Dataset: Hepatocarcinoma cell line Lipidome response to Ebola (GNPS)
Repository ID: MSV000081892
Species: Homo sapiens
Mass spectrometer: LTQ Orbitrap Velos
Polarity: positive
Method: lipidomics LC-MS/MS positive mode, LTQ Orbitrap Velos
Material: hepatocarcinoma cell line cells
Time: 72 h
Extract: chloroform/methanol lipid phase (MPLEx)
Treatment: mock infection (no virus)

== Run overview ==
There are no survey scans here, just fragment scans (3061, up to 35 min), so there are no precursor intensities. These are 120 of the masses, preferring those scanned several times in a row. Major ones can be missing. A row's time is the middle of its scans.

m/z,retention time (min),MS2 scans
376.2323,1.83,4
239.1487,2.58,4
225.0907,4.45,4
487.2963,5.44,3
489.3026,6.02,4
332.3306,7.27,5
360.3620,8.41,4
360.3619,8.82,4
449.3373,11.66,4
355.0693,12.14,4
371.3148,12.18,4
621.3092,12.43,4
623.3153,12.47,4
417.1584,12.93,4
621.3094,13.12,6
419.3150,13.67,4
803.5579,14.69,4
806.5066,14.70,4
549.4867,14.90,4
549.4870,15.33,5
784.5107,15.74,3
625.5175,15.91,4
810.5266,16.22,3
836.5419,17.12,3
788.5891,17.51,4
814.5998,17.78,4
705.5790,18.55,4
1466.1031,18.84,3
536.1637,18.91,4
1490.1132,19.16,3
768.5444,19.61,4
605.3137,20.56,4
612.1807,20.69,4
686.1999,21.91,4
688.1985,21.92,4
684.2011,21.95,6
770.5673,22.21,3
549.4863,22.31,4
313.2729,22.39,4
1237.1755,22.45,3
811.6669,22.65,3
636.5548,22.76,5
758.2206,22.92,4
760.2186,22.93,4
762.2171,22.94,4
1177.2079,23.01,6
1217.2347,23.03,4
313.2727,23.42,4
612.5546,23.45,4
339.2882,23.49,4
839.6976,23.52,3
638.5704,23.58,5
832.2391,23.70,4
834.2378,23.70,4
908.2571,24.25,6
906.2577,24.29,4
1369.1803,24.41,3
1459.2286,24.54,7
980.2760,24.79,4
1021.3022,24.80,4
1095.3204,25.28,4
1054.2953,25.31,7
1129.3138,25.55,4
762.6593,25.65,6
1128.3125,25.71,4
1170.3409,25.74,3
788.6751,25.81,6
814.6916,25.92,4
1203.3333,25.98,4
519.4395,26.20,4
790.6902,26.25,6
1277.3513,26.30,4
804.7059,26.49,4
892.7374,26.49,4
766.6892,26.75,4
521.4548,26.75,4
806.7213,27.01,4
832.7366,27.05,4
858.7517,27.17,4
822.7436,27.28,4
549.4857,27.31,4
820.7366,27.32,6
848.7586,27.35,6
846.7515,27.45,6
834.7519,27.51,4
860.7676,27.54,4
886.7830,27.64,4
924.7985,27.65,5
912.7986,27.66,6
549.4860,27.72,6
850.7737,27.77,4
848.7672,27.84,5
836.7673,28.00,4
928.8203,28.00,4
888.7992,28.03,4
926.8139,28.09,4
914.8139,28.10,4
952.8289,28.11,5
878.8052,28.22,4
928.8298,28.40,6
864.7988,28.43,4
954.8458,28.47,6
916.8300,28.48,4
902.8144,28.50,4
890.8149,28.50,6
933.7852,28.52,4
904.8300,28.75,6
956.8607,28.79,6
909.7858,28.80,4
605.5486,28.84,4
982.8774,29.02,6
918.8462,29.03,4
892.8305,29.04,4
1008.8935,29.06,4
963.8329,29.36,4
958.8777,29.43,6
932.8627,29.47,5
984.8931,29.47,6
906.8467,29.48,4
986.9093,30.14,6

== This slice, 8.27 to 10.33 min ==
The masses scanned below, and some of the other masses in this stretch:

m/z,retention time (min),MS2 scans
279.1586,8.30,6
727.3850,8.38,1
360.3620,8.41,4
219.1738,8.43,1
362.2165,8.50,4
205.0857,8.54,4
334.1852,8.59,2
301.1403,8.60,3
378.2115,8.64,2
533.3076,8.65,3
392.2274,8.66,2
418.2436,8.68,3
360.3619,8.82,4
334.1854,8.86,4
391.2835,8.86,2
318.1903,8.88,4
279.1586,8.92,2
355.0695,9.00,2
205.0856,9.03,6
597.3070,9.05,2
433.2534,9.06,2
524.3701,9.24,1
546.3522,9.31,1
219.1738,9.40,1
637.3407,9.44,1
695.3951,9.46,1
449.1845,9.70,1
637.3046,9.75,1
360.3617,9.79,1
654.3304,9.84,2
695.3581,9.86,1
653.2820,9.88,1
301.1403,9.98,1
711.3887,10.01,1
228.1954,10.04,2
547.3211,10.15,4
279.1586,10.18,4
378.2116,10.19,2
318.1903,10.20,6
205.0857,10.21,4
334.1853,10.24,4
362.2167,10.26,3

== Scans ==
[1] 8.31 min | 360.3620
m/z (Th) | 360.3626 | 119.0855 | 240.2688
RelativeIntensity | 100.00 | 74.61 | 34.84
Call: The ion is C25H46N+. Estimated probability 1.00. Class: Benzene and substituted derivatives.
Peak formulas, by exact mass: 119.0855 C9H11+ | 240.2688 C16H34N+ | 360.3626 C25H46N+ (precursor)

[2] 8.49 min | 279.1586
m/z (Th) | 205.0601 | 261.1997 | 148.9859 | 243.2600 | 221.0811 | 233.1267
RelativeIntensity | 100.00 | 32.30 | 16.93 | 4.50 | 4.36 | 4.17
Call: The ion is C16H23O4+. A better scan would help confirm this. Much of the strong signal is not assigned to this ion.

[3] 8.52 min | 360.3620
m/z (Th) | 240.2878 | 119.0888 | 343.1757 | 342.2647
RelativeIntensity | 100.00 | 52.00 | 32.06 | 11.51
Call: Tentative composition C25H46N+. A better scan would help confirm this. Much of the strong signal is not assigned to this ion.

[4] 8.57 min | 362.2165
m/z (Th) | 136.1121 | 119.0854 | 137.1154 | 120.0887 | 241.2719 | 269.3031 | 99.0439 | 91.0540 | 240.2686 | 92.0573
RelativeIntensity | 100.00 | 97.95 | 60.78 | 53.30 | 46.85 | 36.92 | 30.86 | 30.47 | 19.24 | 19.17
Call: Tentative composition C17H32NO7+. The call may need more than this one scan. Estimated probability 0.64.
Peak formulas, by exact mass: 91.0540 C7H7+ | 99.0439 C5H7O2+ | 119.0854 C9H11+ | 136.1121 C9H14N+

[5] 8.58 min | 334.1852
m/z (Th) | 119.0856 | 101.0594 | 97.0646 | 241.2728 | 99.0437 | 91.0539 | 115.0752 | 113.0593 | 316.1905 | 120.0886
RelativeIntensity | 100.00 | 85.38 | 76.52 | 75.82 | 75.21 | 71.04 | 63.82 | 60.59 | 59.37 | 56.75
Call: Tentative composition C15H28NO7+. The call may need more than this one scan. Estimated probability 0.80.
Peak formulas, by exact mass: 91.0539 C7H7+ | 97.0646 C6H9O+ | 99.0437 C5H7O2+ | 101.0594 C5H9O2+ | 113.0593 C6H9O2+ | 115.0752 C6H11O2+ | 119.0856 C9H11+

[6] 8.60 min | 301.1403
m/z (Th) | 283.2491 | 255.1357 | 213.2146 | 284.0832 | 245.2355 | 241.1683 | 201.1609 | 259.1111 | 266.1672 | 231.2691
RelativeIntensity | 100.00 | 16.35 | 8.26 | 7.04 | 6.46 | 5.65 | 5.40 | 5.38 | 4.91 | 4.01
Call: The ion is C16H22NaO4+. This ion alone may not settle the call. Much of the strong signal is not assigned to this ion.

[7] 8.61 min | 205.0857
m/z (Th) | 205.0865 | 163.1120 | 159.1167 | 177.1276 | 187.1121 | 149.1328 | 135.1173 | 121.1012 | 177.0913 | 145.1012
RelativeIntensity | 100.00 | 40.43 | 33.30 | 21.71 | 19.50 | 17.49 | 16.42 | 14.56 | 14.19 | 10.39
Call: Tentative composition C12H13O3+. A better scan would help confirm this.

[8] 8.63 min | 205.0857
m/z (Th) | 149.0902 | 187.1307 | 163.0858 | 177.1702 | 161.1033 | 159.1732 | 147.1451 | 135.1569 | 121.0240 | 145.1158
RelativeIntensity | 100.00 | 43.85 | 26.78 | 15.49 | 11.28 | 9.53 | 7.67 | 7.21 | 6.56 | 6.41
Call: Tentative composition C12H13O3+. A better scan would help confirm this. Much of the strong signal is not assigned to this ion.

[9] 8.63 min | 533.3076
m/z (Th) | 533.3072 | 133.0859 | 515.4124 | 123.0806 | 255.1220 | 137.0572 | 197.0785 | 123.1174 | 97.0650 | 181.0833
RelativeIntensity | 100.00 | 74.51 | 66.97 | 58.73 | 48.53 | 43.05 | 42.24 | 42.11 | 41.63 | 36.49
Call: Small ions: 133.0859 C6H13O3+, 123.1174 C9H15+, 123.0806 C8H11O+, 97.0650 C6H9O+. Often a marker: 133.0859 (polyethylene glycol unit); isomers are possible.

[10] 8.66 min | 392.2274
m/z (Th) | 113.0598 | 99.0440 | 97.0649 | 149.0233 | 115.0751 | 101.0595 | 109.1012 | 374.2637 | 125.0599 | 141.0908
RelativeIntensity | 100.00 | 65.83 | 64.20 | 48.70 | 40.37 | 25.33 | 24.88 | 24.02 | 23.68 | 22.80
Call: Tentative composition C18H34NO8+. A better scan would help confirm this. Estimated probability 0.65.
Peak formulas, by exact mass: 97.0649 C6H9O+ | 99.0440 C5H7O2+ | 101.0595 C5H9O2+ | 109.1012 C8H13+ | 113.0598 C6H9O2+ | 115.0751 C6H11O2+ | 125.0599 C7H9O2+ | 141.0908 C8H13O2+ | 149.0233 C8H5O3+

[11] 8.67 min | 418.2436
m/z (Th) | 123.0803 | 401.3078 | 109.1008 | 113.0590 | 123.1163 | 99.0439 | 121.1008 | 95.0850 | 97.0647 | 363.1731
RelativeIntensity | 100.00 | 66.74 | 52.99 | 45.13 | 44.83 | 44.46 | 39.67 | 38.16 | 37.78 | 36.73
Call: Tentative composition C20H36NO8+. A better scan would help confirm this. Estimated probability 0.74.
Peak formulas, by exact mass: 95.0850 C7H11+ | 97.0647 C6H9O+ | 99.0439 C5H7O2+ | 109.1008 C8H13+ | 113.0590 C6H9O2+ | 121.1008 C9H13+ | 123.0803 C8H11O+ | 123.1163 C9H15+

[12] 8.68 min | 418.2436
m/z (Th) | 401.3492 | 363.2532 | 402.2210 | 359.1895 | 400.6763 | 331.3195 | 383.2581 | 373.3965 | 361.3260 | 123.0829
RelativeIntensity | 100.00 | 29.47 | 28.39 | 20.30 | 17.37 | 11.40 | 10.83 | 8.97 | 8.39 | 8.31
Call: Tentative composition C20H36NO8+. A better scan would help confirm this. Much of the strong signal is not assigned to this ion.

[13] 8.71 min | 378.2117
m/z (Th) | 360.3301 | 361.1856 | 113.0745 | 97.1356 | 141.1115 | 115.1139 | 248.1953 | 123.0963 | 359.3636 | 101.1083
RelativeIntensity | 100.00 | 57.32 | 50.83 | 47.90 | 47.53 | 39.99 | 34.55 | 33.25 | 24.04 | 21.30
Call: Precursor loses NH3 to 361.1856.

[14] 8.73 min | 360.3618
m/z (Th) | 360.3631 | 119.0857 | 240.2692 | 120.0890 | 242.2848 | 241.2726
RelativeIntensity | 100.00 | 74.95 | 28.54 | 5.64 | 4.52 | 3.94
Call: [M]+ of C25H46N; a weak lead is (4-ethylphenyl)methyl-dimethyl-tetradecylazanium, CCCCCCCCCCCCCC[N+](C)(C)Cc1ccc(CC)cc1 or something close to it. Estimated probability 0.61. Class: Benzene and substituted derivatives.
Peak formulas, by exact mass: 119.0857 C9H11+ | 240.2692 C16H34N+ | 242.2848 C16H36N+ | 360.3631 C25H46N+ (precursor)

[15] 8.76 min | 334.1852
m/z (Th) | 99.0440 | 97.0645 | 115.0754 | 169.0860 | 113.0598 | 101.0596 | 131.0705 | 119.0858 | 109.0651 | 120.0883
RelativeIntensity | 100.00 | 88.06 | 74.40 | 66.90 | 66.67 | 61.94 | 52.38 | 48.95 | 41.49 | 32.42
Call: Tentative composition C15H28NO7+. The call may need more than this one scan. Estimated probability 0.80.
Peak formulas, by exact mass: 97.0645 C6H9O+ | 99.0440 C5H7O2+ | 101.0596 C5H9O2+ | 109.0651 C7H9O+ | 113.0598 C6H9O2+ | 115.0754 C6H11O2+ | 119.0858 C9H11+ | 131.0705 C6H11O3+ | 169.0860 C9H13O3+

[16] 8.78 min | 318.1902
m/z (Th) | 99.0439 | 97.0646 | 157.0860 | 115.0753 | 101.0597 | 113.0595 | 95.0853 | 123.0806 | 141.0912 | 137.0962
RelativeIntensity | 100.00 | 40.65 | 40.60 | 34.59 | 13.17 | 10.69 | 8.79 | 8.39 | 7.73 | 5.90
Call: Ion C15H28NO6+, likely [M+NH4]+ of C15H24O6; structure open. Estimated probability 0.88.
Peak formulas, by exact mass: 95.0853 C7H11+ | 97.0646 C6H9O+ | 99.0439 C5H7O2+ | 101.0597 C5H9O2+ | 113.0595 C6H9O2+ | 115.0753 C6H11O2+ | 123.0806 C8H11O+ | 137.0962 C9H13O+ | 141.0912 C8H13O2+ | 157.0860 C8H13O3+
Possible structures for C15H24O6 [M+NH4]+ (probability): CC=COC1C(C2COC(C)(C)O2)OC2OC(C)(C)OC21 (0.11) | something else (0.89)

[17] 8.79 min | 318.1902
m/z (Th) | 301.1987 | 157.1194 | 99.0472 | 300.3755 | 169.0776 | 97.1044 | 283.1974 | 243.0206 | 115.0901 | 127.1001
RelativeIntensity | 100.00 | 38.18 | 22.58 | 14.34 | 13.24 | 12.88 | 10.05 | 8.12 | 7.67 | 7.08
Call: The ion is C15H28NO6+. A better scan would help confirm this. Much of the strong signal is not assigned to this ion.

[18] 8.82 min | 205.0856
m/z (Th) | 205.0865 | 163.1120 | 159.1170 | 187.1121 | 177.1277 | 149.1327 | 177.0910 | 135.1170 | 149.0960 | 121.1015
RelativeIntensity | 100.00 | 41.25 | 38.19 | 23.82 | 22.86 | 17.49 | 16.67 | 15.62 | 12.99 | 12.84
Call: Tentative composition C12H13O3+. A better scan would help confirm this.

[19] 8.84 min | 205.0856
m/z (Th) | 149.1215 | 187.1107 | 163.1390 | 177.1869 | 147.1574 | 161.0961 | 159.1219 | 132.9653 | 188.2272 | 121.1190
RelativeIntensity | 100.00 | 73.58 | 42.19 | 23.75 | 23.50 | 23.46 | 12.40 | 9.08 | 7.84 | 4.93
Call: Tentative composition C12H13O3+. A better scan would help confirm this. Much of the strong signal is not assigned to this ion.

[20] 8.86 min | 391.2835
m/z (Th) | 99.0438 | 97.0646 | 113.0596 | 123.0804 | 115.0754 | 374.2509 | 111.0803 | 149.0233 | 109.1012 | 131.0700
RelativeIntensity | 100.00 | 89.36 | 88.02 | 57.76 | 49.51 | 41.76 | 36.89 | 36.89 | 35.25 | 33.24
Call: Ion C24H39O4+, likely [M+H]+ of C24H38O4; structure open. Estimated probability 0.77.
Peak formulas, by exact mass: 97.0646 C6H9O+ | 99.0438 C5H7O2+ | 109.1012 C8H13+ | 111.0803 C7H11O+ | 113.0596 C6H9O2+ | 115.0754 C6H11O2+ | 123.0804 C8H11O+ | 131.0700 C6H11O3+ | 149.0233 C8H5O3+

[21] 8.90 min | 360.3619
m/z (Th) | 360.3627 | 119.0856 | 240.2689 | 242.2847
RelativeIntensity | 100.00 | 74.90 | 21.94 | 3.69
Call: [M]+ of C25H46N; a weak lead is (4-ethylphenyl)methyl-dimethyl-tetradecylazanium, CCCCCCCCCCCCCC[N+](C)(C)Cc1ccc(CC)cc1 or something close to it. Estimated probability 0.62. Class: Benzene and substituted derivatives.
Peak formulas, by exact mass: 119.0856 C9H11+ | 240.2689 C16H34N+ | 242.2847 C16H36N+ | 360.3627 C25H46N+ (precursor)

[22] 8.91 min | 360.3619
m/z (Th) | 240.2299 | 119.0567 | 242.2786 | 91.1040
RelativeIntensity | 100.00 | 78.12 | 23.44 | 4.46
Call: The ion is C25H46N+. A better scan would help confirm this. Much of the strong signal is not assigned to this ion.

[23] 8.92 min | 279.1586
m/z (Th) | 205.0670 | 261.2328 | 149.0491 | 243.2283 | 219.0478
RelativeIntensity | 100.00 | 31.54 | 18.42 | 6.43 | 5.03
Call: The ion is C16H23O4+. A better scan would help confirm this. Much of the strong signal is not assigned to this ion.

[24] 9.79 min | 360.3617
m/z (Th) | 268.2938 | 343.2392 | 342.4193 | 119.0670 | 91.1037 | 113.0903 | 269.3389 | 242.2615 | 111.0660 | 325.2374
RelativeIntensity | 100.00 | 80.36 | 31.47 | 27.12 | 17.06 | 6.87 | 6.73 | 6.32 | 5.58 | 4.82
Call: Tentative composition C25H46N+.

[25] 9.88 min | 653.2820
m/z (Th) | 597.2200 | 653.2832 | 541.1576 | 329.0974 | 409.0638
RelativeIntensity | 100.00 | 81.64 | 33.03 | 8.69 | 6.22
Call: Tentative formulas, best first: C36H40F3N2O6+, score 0.38. Precursor loses C4H8 to 597.2200.

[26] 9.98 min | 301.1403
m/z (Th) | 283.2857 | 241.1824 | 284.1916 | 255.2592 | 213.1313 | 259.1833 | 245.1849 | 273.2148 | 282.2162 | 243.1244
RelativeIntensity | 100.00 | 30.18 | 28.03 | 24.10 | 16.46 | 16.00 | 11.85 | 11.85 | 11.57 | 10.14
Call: The ion is C16H22NaO4+. This ion alone may not settle the call. Much of the strong signal is not assigned to this ion.

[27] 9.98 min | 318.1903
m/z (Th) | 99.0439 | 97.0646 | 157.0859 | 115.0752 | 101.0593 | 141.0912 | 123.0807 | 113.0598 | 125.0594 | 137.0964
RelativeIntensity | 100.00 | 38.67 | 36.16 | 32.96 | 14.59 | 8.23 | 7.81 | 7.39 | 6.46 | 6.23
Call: Ion C15H28NO6+, likely [M+NH4]+ of C15H24O6; structure open. Estimated probability 0.88.
Peak formulas, by exact mass: 97.0646 C6H9O+ | 99.0439 C5H7O2+ | 101.0593 C5H9O2+ | 113.0598 C6H9O2+ | 115.0752 C6H11O2+ | 123.0807 C8H11O+ | 125.0594 C7H9O2+ | 137.0964 C9H13O+ | 141.0912 C8H13O2+ | 157.0859 C8H13O3+
Possible structures for C15H24O6 [M+NH4]+ (probability): CC=COC1C(C2COC(C)(C)O2)OC2OC(C)(C)OC21 (0.11) | something else (0.89)

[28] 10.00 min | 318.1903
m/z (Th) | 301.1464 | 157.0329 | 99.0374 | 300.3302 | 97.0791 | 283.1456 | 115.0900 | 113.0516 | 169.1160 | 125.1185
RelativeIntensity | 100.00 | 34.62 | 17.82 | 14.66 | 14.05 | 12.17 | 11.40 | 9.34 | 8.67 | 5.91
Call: The ion is C15H28NO6+. A better scan would help confirm this. Much of the strong signal is not assigned to this ion.

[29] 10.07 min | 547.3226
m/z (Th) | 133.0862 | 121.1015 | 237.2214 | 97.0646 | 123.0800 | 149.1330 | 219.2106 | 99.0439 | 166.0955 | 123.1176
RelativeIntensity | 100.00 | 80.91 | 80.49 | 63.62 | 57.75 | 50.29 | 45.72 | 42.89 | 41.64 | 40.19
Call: Small ions: 149.1330 C11H17+, 133.0862 C6H13O3+, 123.0800 C8H11O+, 121.1015 C9H13+, 99.0439 C5H7O2+, 97.0646 C6H9O+. Often a marker: 133.0862 (polyethylene glycol unit); isomers are possible.

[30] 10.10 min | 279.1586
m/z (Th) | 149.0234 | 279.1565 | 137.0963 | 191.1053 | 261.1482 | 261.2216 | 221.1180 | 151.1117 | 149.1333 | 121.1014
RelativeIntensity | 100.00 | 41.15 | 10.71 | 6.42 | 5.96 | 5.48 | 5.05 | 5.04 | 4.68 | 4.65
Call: Ion C16H23O4+, likely [M+H]+ of C16H22O4; structure open. Estimated probability 1.00.
Peak formulas, by exact mass: 121.1014 C9H13+ | 137.0963 C9H13O+ | 149.0234 C8H5O3+ | 149.1333 C11H17+ | 151.1117 C10H15O+ | 221.1180 C13H17O3+ loss of C3H6O | 261.1482 C16H21O3+ loss of H2O | 279.1565 C16H23O4+ (precursor)
Possible structures for C16H22O4 [M+H]+ (probability): Dibutyl phthalate, CCCCOC(=O)c1ccccc1C(=O)OCCCC (0.20) | Octyl hydrogen phthalate, CCCCCCCCOC(=O)c1ccccc1C(=O)O (0.04) | Diisobutyl phthalate, CC(C)COC(=O)c1ccccc1C(=O)OCC(C)C (0.03) | something else (0.73)

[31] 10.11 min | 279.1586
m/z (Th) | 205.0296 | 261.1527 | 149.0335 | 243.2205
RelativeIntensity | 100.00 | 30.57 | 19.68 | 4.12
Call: The ion is C16H23O4+. A better scan would help confirm this. Much of the strong signal is not assigned to this ion.

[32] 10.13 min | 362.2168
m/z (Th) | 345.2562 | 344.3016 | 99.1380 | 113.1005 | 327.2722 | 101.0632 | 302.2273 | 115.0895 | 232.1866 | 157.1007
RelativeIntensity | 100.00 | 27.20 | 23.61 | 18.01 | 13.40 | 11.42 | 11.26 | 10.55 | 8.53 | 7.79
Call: The ion is C17H32NO7+. A better scan would help confirm this. Much of the strong signal is not assigned to this ion.

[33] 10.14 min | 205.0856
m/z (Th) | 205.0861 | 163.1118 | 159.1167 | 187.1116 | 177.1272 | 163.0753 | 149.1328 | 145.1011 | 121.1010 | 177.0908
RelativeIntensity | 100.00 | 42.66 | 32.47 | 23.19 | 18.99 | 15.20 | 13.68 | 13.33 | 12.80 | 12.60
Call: Tentative composition C12H13O3+. A better scan would help confirm this.

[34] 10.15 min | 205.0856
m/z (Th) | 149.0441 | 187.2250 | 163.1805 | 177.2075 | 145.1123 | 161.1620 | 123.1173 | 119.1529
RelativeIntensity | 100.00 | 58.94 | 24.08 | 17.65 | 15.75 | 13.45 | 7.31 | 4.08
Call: Tentative composition C12H13O3+. A better scan would help confirm this. Much of the strong signal is not assigned to this ion.

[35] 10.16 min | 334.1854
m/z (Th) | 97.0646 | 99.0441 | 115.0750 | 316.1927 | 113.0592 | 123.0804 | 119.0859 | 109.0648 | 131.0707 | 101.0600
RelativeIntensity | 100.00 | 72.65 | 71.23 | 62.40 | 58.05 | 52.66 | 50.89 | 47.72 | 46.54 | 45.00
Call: Ion C15H28NO7+, likely [M+NH4]+ of C15H24O7; structure open. A better scan would help confirm this. Estimated probability 0.74.
Peak formulas, by exact mass: 97.0646 C6H9O+ | 99.0441 C5H7O2+ | 101.0600 C5H9O2+ | 109.0648 C7H9O+ | 113.0592 C6H9O2+ | 115.0750 C6H11O2+ | 119.0859 C9H11+ | 123.0804 C8H11O+ | 131.0707 C6H11O3+

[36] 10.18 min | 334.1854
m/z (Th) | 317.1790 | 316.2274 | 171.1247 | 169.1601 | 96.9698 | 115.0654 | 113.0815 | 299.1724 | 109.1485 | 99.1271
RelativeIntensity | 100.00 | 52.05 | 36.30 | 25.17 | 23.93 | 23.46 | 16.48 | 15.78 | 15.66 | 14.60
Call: The ion is C15H28NO7+. A better scan would help confirm this. Much of the strong signal is not assigned to this ion.

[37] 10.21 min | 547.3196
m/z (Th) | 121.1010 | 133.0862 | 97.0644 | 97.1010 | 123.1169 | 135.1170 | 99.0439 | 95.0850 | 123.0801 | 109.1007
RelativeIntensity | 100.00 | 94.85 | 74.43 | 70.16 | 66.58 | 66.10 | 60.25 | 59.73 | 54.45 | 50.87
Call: Small ions: 135.1170 C10H15+, 133.0862 C6H13O3+, 123.1169 C9H15+, 123.0801 C8H11O+, 121.1010 C9H13+, 109.1007 C8H13+, 99.0439 C5H7O2+, 97.1010 C7H13+, 97.0644 C6H9O+, 95.0850 C7H11+. Often a marker: 133.0862 (polyethylene glycol unit); isomers are possible.

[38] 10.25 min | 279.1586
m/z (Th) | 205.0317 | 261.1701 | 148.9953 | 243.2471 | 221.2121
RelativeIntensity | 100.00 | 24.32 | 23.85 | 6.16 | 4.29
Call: The ion is C16H23O4+. A better scan would help confirm this. Much of the strong signal is not assigned to this ion.

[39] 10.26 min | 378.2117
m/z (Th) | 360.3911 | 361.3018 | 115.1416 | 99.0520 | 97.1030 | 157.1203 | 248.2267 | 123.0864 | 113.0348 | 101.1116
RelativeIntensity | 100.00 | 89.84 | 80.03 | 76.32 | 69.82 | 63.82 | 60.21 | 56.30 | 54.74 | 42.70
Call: Small ions: 113.0348 C4H5N2O2+.

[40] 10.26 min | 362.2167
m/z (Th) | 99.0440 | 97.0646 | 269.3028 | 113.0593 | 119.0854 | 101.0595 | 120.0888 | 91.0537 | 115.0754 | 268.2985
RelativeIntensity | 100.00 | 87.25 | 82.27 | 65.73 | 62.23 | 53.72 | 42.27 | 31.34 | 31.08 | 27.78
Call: Tentative composition C17H32NO7+. Estimated probability 0.59.
Peak formulas, by exact mass: 91.0537 C7H7+ | 97.0646 C6H9O+ | 99.0440 C5H7O2+ | 101.0595 C5H9O2+ | 113.0593 C6H9O2+ | 115.0754 C6H11O2+ | 119.0854 C9H11+

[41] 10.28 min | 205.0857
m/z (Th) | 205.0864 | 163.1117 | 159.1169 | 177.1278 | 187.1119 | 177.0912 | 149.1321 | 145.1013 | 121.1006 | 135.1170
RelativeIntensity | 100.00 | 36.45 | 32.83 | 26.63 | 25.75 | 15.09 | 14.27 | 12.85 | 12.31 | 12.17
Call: Tentative composition C12H13O3+. A better scan would help confirm this.

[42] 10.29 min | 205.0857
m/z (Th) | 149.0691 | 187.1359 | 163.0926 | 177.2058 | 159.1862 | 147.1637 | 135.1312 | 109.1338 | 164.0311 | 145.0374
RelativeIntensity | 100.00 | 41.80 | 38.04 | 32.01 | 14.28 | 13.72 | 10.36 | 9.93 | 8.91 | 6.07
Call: Tentative composition C12H13O3+. A better scan would help confirm this. Much of the strong signal is not assigned to this ion.

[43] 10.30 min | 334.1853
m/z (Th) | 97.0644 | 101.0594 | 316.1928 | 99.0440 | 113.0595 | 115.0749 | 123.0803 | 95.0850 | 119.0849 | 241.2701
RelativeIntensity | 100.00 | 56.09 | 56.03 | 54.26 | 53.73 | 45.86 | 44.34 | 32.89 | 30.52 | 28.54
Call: Ion C15H28NO7+, likely [M+NH4]+ of C15H24O7; structure open. A better scan would help confirm this. Estimated probability 0.75.
Peak formulas, by exact mass: 95.0850 C7H11+ | 97.0644 C6H9O+ | 99.0440 C5H7O2+ | 101.0594 C5H9O2+ | 113.0595 C6H9O2+ | 115.0749 C6H11O2+ | 119.0849 C9H11+ | 123.0803 C8H11O+

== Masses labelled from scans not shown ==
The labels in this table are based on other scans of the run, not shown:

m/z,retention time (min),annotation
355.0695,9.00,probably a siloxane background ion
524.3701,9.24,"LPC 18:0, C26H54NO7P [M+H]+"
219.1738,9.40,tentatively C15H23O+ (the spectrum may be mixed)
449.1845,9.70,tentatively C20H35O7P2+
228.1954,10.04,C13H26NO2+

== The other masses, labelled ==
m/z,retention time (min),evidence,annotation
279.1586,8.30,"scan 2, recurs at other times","probably C16H23O4+ (the spectrum may be mixed) (perhaps background, or a peak's tail)"
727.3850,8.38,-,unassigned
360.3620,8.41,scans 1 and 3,C25H46N+
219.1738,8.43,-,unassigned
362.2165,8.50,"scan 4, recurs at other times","tentatively C17H32NO7+ (perhaps background, or a peak's tail)"
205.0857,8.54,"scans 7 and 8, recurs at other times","tentatively C12H13O3+ (perhaps background, or a peak's tail)"
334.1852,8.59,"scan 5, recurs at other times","tentatively C15H28NO7+ (perhaps background, or a peak's tail)"
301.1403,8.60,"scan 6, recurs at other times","probably C16H22NaO4+ (the spectrum may be mixed) (perhaps background, or a peak's tail)"
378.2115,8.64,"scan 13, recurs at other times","unassigned (perhaps background, or a peak's tail)"
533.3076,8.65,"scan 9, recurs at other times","unassigned (perhaps background, or a peak's tail)"
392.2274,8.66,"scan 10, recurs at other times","tentatively C18H34NO8+ (perhaps background, or a peak's tail)"
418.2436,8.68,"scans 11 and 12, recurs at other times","tentatively C20H36NO8+ (perhaps background, or a peak's tail)"
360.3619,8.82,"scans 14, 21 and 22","tentatively (4-ethylphenyl)methyl-dimethyl-tetradecylazanium or an isomer, C25H46N [M]+, usually a lab contaminant"
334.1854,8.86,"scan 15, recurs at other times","tentatively C15H28NO7+ (perhaps background, or a peak's tail)"
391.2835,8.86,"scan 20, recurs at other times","probably C24H38O4 [M+H]+ (perhaps background, or a peak's tail)"
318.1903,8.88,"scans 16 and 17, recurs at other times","probably C15H24O6 [M+NH4]+ (perhaps background, or a peak's tail)"
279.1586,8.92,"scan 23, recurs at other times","probably C16H23O4+ (the spectrum may be mixed) (perhaps background, or a peak's tail)"
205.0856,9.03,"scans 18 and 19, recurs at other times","tentatively C12H13O3+ (perhaps background, or a peak's tail)"
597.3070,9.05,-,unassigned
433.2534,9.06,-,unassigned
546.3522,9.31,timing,probably [M+Na]+ of the molecule that gives 524.3701 (LPC 18:0)
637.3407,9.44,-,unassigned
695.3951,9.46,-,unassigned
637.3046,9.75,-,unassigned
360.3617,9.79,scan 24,tentatively C25H46N+
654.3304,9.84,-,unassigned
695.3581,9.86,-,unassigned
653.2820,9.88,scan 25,unassigned
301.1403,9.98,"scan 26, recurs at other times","probably C16H22NaO4+ (the spectrum may be mixed) (perhaps background, or a peak's tail)"
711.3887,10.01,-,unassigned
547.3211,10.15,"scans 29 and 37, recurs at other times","unassigned (perhaps background, or a peak's tail)"
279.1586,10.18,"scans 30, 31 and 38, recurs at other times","probably C16H22O4 [M+H]+ (perhaps background, or a peak's tail)"
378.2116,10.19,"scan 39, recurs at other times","unassigned (perhaps background, or a peak's tail)"
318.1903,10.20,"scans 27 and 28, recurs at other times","probably C15H24O6 [M+NH4]+ (perhaps background, or a peak's tail)"
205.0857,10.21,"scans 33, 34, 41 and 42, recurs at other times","tentatively C12H13O3+ (perhaps background, or a peak's tail)"
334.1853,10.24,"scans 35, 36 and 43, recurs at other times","probably C15H24O7 [M+NH4]+ (perhaps background, or a peak's tail)"
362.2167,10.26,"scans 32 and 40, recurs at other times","probably C17H32NO7+ (the spectrum may be mixed) (perhaps background, or a peak's tail)"

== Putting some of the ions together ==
- At 9.24 min, 2 masses probably come from one molecule, LPC 18:0 (C26H54NO7P): 524.3701 [M+H]+ and 546.3522 [M+Na]+.